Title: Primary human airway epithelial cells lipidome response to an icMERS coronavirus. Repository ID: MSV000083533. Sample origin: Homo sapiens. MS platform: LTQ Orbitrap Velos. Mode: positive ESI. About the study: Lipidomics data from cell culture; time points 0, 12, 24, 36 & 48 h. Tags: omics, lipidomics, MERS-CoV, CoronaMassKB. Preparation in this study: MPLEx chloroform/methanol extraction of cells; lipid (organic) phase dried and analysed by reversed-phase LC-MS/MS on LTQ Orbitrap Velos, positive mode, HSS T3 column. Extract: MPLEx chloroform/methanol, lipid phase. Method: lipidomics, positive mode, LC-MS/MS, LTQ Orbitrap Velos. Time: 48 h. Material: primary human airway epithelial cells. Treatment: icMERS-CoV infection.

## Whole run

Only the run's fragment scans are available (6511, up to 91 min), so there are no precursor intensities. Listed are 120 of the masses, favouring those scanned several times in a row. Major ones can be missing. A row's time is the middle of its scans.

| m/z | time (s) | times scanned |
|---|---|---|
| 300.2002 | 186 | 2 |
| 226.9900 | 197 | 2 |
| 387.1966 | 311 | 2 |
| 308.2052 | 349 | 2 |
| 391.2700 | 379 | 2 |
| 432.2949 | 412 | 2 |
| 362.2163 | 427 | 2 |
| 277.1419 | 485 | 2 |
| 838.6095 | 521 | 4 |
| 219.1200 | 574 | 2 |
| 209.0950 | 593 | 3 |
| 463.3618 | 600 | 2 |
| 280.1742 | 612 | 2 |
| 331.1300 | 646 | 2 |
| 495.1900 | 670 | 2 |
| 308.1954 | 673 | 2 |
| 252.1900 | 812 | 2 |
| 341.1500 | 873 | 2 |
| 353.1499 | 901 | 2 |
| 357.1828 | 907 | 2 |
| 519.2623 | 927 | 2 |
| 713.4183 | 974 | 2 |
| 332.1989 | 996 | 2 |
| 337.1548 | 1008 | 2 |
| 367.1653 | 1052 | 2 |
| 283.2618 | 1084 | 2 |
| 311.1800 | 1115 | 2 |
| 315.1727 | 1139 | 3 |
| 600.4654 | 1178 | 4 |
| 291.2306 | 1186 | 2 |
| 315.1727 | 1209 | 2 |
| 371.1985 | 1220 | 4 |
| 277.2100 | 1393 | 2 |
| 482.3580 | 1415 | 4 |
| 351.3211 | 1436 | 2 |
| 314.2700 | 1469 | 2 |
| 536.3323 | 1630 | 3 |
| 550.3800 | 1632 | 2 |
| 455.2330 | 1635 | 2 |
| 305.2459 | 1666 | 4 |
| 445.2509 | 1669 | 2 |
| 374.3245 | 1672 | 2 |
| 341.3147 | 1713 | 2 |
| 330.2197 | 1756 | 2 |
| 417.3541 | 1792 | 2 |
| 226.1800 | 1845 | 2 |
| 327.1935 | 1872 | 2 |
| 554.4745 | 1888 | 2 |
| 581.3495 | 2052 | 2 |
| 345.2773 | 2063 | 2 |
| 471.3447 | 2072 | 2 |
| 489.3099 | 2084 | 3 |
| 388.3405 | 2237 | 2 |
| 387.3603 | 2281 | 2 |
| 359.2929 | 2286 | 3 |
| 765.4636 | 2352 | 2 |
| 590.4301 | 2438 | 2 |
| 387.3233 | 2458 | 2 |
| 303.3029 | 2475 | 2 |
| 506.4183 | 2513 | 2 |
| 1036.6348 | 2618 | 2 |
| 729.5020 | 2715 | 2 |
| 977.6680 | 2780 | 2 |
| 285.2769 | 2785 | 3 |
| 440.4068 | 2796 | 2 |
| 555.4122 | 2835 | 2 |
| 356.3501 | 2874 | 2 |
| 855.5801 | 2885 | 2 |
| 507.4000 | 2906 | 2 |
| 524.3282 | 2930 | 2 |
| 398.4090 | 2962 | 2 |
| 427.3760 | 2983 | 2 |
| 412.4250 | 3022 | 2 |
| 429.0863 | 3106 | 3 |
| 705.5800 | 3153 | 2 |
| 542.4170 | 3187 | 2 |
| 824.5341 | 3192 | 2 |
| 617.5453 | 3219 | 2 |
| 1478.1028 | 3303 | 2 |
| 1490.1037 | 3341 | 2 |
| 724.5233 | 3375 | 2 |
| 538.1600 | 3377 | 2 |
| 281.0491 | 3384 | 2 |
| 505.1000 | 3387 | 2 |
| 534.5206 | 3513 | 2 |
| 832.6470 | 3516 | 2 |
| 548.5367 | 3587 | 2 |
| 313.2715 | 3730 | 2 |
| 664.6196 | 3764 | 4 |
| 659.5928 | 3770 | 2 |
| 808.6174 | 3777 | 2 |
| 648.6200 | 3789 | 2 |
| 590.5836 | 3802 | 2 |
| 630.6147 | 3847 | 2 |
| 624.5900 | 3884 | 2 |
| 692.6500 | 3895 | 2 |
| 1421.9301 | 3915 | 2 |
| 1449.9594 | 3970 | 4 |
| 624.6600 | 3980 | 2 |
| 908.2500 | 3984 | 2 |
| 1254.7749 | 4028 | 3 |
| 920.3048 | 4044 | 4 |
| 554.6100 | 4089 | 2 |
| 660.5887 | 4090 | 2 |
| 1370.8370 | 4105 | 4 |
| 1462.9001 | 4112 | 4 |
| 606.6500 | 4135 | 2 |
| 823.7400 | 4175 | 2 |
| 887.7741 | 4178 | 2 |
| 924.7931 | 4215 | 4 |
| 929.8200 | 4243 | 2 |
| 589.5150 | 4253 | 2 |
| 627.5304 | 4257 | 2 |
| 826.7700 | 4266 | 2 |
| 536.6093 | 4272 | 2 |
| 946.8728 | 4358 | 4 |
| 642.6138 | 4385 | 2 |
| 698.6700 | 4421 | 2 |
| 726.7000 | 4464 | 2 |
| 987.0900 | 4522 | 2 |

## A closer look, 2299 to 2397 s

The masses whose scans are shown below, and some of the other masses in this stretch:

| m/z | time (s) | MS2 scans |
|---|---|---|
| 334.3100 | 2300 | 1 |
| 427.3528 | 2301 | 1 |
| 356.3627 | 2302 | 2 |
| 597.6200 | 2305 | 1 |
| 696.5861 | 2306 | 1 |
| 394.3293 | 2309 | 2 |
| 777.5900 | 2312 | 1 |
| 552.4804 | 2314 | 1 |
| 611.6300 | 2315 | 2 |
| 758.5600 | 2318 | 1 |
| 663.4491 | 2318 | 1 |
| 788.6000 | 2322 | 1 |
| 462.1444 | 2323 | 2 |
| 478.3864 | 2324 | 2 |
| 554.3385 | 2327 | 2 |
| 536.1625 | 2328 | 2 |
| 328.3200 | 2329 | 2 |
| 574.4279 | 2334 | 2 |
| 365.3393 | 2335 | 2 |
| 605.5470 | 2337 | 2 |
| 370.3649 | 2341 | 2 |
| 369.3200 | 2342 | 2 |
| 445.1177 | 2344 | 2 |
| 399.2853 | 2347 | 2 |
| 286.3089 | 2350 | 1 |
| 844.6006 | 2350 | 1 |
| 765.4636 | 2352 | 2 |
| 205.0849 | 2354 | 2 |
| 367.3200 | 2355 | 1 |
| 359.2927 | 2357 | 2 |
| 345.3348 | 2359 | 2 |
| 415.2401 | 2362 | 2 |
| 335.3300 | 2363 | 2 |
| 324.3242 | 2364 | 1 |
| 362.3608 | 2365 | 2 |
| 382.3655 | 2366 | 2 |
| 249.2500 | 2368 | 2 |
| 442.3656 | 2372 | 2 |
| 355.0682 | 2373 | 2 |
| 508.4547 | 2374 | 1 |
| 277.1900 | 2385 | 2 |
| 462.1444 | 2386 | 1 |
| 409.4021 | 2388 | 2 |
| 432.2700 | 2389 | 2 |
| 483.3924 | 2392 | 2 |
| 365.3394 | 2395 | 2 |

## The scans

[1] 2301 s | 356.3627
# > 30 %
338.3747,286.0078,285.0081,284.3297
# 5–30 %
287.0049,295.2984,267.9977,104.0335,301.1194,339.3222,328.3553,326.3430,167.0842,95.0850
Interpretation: Fragments with one fitting formula: 104.0335 C3H6NO3+, 95.0850 C7H11+. No confident formula. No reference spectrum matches.

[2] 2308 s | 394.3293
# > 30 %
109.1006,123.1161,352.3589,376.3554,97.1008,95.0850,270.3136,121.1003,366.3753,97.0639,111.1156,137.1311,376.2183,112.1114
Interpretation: Composition C24H44NO3+; not identified further.
Fragment ions: 270.3136 = C18H40N+; 137.1311 = C10H17+; 123.1161 = C9H15+; 121.1003 = C9H13+; 112.1114 = C7H14N+; 111.1156 = C8H15+; 109.1006 = C8H13+; 97.1008 = C7H13+; 97.0639 = C6H9O+; 95.0850 = C7H11+

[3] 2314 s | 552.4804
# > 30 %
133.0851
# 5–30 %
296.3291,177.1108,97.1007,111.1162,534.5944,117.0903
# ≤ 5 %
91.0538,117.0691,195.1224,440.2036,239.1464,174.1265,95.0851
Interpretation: Composition C30H66NO7+; not identified further.
Fragment ions: 296.3291 = C20H42N+; 117.0903 = C6H13O2+; 117.0691 = C9H9+; 111.1162 = C8H15+; 97.1007 = C7H13+; 91.0538 = C7H7+

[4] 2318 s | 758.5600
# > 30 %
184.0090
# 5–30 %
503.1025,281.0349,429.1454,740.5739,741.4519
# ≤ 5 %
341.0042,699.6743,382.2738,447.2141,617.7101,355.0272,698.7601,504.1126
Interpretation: Best ion formula, uncertain: C42H81NO8P+. A better scan would help confirm this.

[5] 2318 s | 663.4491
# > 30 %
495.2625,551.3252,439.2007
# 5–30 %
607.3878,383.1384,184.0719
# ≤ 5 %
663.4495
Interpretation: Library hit: Tris(2,4-di-tert-butylphenyl)phosphate; C42H63O4P; [M+H]+; CC(C)(C)c1ccc(OP(=O)(Oc2ccc(C(C)(C)C)cc2C(C)(C)C)Oc2ccc(C(C)(C)C)cc2C(C)(C)C)c(C(C)(C)C)c1.
Fragment ions: 663.4495 = C42H64O4P+ (precursor); 607.3878 = C38H56O4P+ (loss of C4H8); 551.3252 = C34H48O4P+; 495.2625 = C30H40O4P+; 439.2007 = C26H32O4P+; 383.1384 = C22H24O4P+

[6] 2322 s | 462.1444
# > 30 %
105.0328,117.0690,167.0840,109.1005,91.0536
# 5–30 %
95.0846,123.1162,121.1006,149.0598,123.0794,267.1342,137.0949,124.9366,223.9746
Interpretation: Fragments with one fitting formula: 123.1162 C9H15+, 121.1006 C9H13+, 117.0690 C9H9+, 109.1005 C8H13+, 95.0846 C7H11+, 91.0536 C7H7+. No confident formula. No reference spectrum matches.

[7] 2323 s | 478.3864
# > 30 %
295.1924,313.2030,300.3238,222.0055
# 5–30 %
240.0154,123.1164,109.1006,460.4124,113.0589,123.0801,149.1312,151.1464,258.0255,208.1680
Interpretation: Best ion formula, uncertain: C29H52NO4+.

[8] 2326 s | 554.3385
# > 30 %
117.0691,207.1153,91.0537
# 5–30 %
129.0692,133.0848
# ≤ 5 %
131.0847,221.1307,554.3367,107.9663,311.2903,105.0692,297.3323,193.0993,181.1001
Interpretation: Fragments with one fitting formula: 129.0692 C10H9+, 117.0691 C9H9+, 91.0537 C7H7+. No confident formula. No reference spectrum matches.

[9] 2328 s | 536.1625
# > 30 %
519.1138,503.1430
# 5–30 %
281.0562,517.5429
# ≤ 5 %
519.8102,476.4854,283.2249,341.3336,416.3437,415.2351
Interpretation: Reads as siloxane background ion. A better scan would help confirm this.

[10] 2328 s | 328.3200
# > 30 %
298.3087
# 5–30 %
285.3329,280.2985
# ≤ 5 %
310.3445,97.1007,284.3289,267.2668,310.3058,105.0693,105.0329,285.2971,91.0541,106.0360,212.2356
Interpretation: C20H42NO2+; most likely C20H41NO2 as [M+H]+. No structure assigned.
Ranked candidates for C20H41NO2 [M+H]+: NAE 18:0, CCCCCCCCCCCCCCCCCC(=O)NCCO: 40%; N,N-Dimethylsphingosine, CCCCCCCCCCCCCC=CC(O)C(CO)N(C)C: 3%; not listed: 57%
Fragment ions: 298.3087 = C19H40NO+ (loss of CH2O); 280.2985 = C19H38N+ (loss of CH4O2)

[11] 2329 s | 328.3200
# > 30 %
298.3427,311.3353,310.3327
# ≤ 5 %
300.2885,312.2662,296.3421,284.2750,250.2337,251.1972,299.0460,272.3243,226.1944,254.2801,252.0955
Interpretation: Best ion formula, uncertain: C20H42NO2+. Much of the strong signal is not assigned to this ion.

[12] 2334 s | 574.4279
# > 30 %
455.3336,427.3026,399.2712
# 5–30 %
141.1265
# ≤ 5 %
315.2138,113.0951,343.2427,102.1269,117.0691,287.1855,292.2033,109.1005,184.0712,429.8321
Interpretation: C31H60NO8+; most likely C31H56O8 as [M+NH4]+. No structure assigned.
Fragment ions: 455.3336 = C26H47O6+; 427.3026 = C24H43O6+; 399.2712 = C22H39O6+; 141.1265 = C9H17O+

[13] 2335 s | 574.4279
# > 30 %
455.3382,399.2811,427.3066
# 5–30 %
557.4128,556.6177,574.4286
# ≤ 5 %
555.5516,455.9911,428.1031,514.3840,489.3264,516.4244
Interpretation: Best ion formula, uncertain: C31H60NO8+.

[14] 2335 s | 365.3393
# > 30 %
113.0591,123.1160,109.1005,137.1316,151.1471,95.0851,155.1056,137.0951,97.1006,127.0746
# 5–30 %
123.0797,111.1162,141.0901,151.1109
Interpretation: Composition C24H45O2+; not identified further.
Fragment ions: 155.1056 = C9H15O2+; 151.1471 = C11H19+; 151.1109 = C10H15O+; 141.0901 = C8H13O2+; 137.1316 = C10H17+; 137.0951 = C9H13O+; 127.0746 = C7H11O2+; 123.1160 = C9H15+; 123.0797 = C8H11O+; 113.0591 = C6H9O2+; 111.1162 = C8H15+; 109.1005 = C8H13+; 97.1006 = C7H13+; 95.0851 = C7H11+

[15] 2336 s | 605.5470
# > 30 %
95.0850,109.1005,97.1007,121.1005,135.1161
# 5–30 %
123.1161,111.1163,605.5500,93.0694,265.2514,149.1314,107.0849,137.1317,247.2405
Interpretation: Composition C39H73O4+; not identified further.
Fragment ions: 605.5500 = C39H73O4+ (precursor); 265.2514 = C18H33O+; 247.2405 = C18H31+; 149.1314 = C11H17+; 137.1317 = C10H17+; 135.1161 = C10H15+; 123.1161 = C9H15+; 121.1005 = C9H13+; 111.1163 = C8H15+; 109.1005 = C8H13+; 107.0849 = C8H11+; 97.1007 = C7H13+; 95.0850 = C7H11+; 93.0694 = C7H9+

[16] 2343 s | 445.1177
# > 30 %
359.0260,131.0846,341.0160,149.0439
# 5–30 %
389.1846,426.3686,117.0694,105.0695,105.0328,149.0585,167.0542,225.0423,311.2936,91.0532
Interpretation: Fragments with one fitting formula: 131.0846 C10H11+, 117.0694 C9H9+, 105.0695 C8H9+, 91.0532 C7H7+. No confident formula. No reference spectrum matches.

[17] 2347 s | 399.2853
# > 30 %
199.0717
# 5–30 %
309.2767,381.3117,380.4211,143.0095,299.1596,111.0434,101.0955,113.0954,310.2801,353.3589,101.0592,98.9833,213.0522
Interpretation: Fragments with one fitting formula: 101.0592 C5H9O2+. Tentative formulas, best first: C24H40NaO3+ 0.17. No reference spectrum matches.

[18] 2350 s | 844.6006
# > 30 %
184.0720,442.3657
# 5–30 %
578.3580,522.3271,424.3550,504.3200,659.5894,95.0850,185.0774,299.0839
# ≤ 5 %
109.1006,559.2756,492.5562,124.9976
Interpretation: A weak lead: PC 38:3;O2, C46H86NO10P, [M+H]+. A better scan would help confirm this.
Fragment ions: 442.3657 = C29H48NO2+; 184.0720 = C5H15NO4P+; 109.1006 = C8H13+; 95.0850 = C7H11+

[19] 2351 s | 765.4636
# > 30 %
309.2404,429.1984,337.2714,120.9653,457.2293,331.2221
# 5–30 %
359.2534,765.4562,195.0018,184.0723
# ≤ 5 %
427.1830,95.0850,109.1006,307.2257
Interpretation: Best ion formula, uncertain: C40H71NaO10P+.
Fragment ions: 765.4562 = C40H71NaO10P+ (precursor); 457.2293 = C21H39NaO7P+; 429.1984 = C19H35NaO7P+; 359.2534 = C21H36NaO3+; 337.2714 = C21H37O3+; 331.2221 = C19H32NaO3+; 309.2404 = C19H33O3+; 195.0018 = C3H9NaO6P+; 109.1006 = C8H13+; 95.0850 = C7H11+

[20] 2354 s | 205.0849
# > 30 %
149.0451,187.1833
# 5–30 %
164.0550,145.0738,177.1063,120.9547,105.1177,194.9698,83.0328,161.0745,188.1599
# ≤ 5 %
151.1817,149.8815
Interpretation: Best ion formula, uncertain: C12H13O3+. A better scan would help confirm this. Much of the strong signal is not assigned to this ion.

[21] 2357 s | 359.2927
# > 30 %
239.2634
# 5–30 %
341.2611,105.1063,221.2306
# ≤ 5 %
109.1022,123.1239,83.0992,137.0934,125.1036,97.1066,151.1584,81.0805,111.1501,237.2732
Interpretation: Composition C24H39O2+; not identified further. A better scan would help confirm this. Much of the strong signal is not assigned to this ion.

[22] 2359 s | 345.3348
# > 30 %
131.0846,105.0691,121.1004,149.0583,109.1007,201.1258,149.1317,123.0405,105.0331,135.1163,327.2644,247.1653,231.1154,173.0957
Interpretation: Best ion formula, uncertain: C21H45O3+. A better scan would help confirm this.

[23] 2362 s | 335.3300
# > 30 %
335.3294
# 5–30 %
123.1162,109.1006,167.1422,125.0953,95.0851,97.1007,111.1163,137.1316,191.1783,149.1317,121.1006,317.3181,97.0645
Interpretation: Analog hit: Lactobacillic acid | CCCCCCC1CC1CCCCCCCCCC(=O)O | [M+H-H2O]+ | delta +56.0626 | +C4H8. Ion formula C23H43O+. The link is tentative.
Fragment ions: 335.3294 = C23H43O+ (precursor); 317.3181 = C23H41+ (loss of H2O); 191.1783 = C14H23+; 167.1422 = C11H19O+; 149.1317 = C11H17+; 137.1316 = C10H17+; 125.0953 = C8H13O+; 123.1162 = C9H15+; 121.1006 = C9H13+; 111.1163 = C8H15+; 109.1006 = C8H13+; 97.1007 = C7H13+; 97.0645 = C6H9O+; 95.0851 = C7H11+

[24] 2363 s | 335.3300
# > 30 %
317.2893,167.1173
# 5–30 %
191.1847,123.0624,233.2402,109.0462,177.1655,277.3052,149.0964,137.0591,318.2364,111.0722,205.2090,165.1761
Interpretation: Composition C23H43O+; not identified further. A better scan would help confirm this. Much of the strong signal is not assigned to this ion.

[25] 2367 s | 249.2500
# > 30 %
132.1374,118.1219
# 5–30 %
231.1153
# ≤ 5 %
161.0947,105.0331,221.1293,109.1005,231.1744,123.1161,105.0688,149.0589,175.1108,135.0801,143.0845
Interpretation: No confident formula. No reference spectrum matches.

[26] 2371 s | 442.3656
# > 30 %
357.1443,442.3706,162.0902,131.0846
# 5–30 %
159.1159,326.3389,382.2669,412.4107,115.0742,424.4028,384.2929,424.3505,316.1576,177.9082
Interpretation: Fragments with one fitting formula: 159.1159 C12H15+, 131.0846 C10H11+. No confident formula. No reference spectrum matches.

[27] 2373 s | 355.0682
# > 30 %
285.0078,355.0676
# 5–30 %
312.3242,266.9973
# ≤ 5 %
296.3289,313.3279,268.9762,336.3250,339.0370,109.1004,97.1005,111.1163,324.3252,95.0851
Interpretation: Reads as siloxane background ion.

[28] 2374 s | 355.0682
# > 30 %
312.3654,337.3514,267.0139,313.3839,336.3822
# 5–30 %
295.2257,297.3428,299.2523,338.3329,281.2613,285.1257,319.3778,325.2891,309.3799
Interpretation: Reads as siloxane background ion. A better scan would help confirm this.

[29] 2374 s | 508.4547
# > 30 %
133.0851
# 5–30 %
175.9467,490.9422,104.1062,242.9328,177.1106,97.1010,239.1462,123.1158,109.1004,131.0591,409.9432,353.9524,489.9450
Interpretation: Best ion formula, uncertain: C28H62NO6+.
Ranked candidates for C28H58O6 [M+NH4]+: 2-[2-[2-[2-(2-octadecoxyethoxy)ethoxy]ethoxy]ethoxy]ethanol, CCCCCCCCCCCCCCCCCCOCCOCCOCCOCCOCCO: 34%; not listed: 66%
Fragment ions: 239.1462 = C10H23O6+; 123.1158 = C9H15+; 109.1004 = C8H13+; 97.1010 = C7H13+

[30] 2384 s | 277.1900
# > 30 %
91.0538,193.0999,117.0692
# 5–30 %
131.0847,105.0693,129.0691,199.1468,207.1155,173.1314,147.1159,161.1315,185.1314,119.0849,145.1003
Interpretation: Fragments with one fitting formula: 173.1314 C13H17+, 161.1315 C12H17+, 147.1159 C11H15+, 145.1003 C11H13+, 131.0847 C10H11+, 129.0691 C10H9+, 119.0849 C9H11+, 117.0692 C9H9+, 105.0693 C8H9+, 91.0538 C7H7+. Tentative formulas, best first: C16H25N2O2+ 0.16. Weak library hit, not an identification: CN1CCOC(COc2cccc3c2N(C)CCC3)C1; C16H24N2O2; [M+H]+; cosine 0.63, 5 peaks.

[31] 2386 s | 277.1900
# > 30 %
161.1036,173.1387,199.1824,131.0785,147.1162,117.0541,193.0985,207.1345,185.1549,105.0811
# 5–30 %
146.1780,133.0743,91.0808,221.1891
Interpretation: Fragments with one fitting formula: 147.1162 C11H15+. No confident formula. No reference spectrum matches.

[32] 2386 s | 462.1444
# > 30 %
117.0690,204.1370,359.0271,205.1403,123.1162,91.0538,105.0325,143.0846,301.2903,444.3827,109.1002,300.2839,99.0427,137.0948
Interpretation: Fragments with one fitting formula: 143.0846 C11H11+, 123.1162 C9H15+, 117.0690 C9H9+, 109.1002 C8H13+, 91.0538 C7H7+. No confident formula. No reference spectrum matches.

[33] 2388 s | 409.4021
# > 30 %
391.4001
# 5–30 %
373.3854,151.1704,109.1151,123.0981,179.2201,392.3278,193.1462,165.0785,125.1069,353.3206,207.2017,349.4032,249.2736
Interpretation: Composition C27H53O2+; not identified further. A better scan would help confirm this. Much of the strong signal is not assigned to this ion.

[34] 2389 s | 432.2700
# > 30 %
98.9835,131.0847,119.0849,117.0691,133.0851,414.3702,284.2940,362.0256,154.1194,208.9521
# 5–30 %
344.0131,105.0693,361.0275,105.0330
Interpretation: Fragments with one fitting formula: 131.0847 C10H11+, 119.0849 C9H11+, 117.0691 C9H9+, 105.0693 C8H9+. No confident formula. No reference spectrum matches.

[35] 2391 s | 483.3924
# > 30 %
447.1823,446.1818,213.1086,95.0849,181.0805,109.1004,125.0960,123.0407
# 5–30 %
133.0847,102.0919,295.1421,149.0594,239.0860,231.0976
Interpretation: Fragments with one fitting formula: 125.0960 C8H13O+, 109.1004 C8H13+, 95.0849 C7H11+. No confident formula. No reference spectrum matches.

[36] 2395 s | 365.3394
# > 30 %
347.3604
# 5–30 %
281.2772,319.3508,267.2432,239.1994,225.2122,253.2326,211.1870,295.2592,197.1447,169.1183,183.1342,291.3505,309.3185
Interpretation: Composition C24H45O2+; not identified further. A better scan would help confirm this. Much of the strong signal is not assigned to this ion.

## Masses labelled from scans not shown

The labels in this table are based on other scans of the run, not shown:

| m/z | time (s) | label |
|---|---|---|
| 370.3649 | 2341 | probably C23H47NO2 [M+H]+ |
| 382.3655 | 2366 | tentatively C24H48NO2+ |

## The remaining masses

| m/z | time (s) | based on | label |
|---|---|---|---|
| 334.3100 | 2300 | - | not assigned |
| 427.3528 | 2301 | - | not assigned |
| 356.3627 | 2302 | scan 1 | not assigned |
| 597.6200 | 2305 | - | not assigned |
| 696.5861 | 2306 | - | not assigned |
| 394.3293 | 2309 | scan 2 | C24H44NO3+ |
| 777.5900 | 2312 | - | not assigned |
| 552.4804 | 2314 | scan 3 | C30H66NO7+ |
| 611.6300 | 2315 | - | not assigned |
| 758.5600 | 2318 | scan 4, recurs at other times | tentatively C42H81NO8P+ (perhaps background, or a peak's tail) |
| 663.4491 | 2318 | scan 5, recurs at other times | putatively Tris(2,4-di-tert-butylphenyl)phosphate, C42H63O4P [M+H]+, usually a lab contaminant (perhaps background, or a peak's tail) |
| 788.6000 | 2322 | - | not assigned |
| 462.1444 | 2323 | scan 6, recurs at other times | not assigned (perhaps background, or a peak's tail) |
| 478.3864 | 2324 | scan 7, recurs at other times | tentatively C29H52NO4+ (perhaps background, or a peak's tail) |
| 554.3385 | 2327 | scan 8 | not assigned |
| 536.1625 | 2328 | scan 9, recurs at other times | probably a siloxane background ion (perhaps background, or a peak's tail) |
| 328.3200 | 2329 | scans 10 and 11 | probably C20H41NO2 [M+H]+ |
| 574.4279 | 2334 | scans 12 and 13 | probably C31H56O8 [M+NH4]+ |
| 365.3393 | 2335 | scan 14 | C24H45O2+ |
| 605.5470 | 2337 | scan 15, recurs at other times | C39H73O4+ (perhaps background, or a peak's tail) |
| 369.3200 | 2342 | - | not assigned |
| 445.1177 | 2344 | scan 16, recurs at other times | not assigned (perhaps background, or a peak's tail) |
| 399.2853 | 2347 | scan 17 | not assigned |
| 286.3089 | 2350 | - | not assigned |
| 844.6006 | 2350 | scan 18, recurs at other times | tentatively PC 38:3;O2, C46H86NO10P [M+H]+ (perhaps background, or a peak's tail) |
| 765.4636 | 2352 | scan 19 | tentatively C40H71NaO10P+ |
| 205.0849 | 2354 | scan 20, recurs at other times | tentatively C12H13O3+ (the spectrum may be mixed) (perhaps background, or a peak's tail) |
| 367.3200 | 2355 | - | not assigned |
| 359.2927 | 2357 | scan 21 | probably C24H39O2+ (the spectrum may be mixed) |
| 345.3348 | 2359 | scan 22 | tentatively C21H45O3+ |
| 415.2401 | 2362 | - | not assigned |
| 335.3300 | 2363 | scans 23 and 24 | C23H43O+ |
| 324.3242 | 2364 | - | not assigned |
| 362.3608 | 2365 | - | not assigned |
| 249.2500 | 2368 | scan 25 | not assigned |
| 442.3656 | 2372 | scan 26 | not assigned |
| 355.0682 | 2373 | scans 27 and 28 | probably a siloxane background ion |
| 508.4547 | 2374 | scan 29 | tentatively C28H62NO6+ |
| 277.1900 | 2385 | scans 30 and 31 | not assigned |
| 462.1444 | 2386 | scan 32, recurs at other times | not assigned (perhaps background, or a peak's tail) |
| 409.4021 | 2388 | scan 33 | probably C27H53O2+ (the spectrum may be mixed) |
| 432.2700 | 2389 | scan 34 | not assigned |
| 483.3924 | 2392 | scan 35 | not assigned |
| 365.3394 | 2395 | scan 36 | probably C24H45O2+ (the spectrum may be mixed) |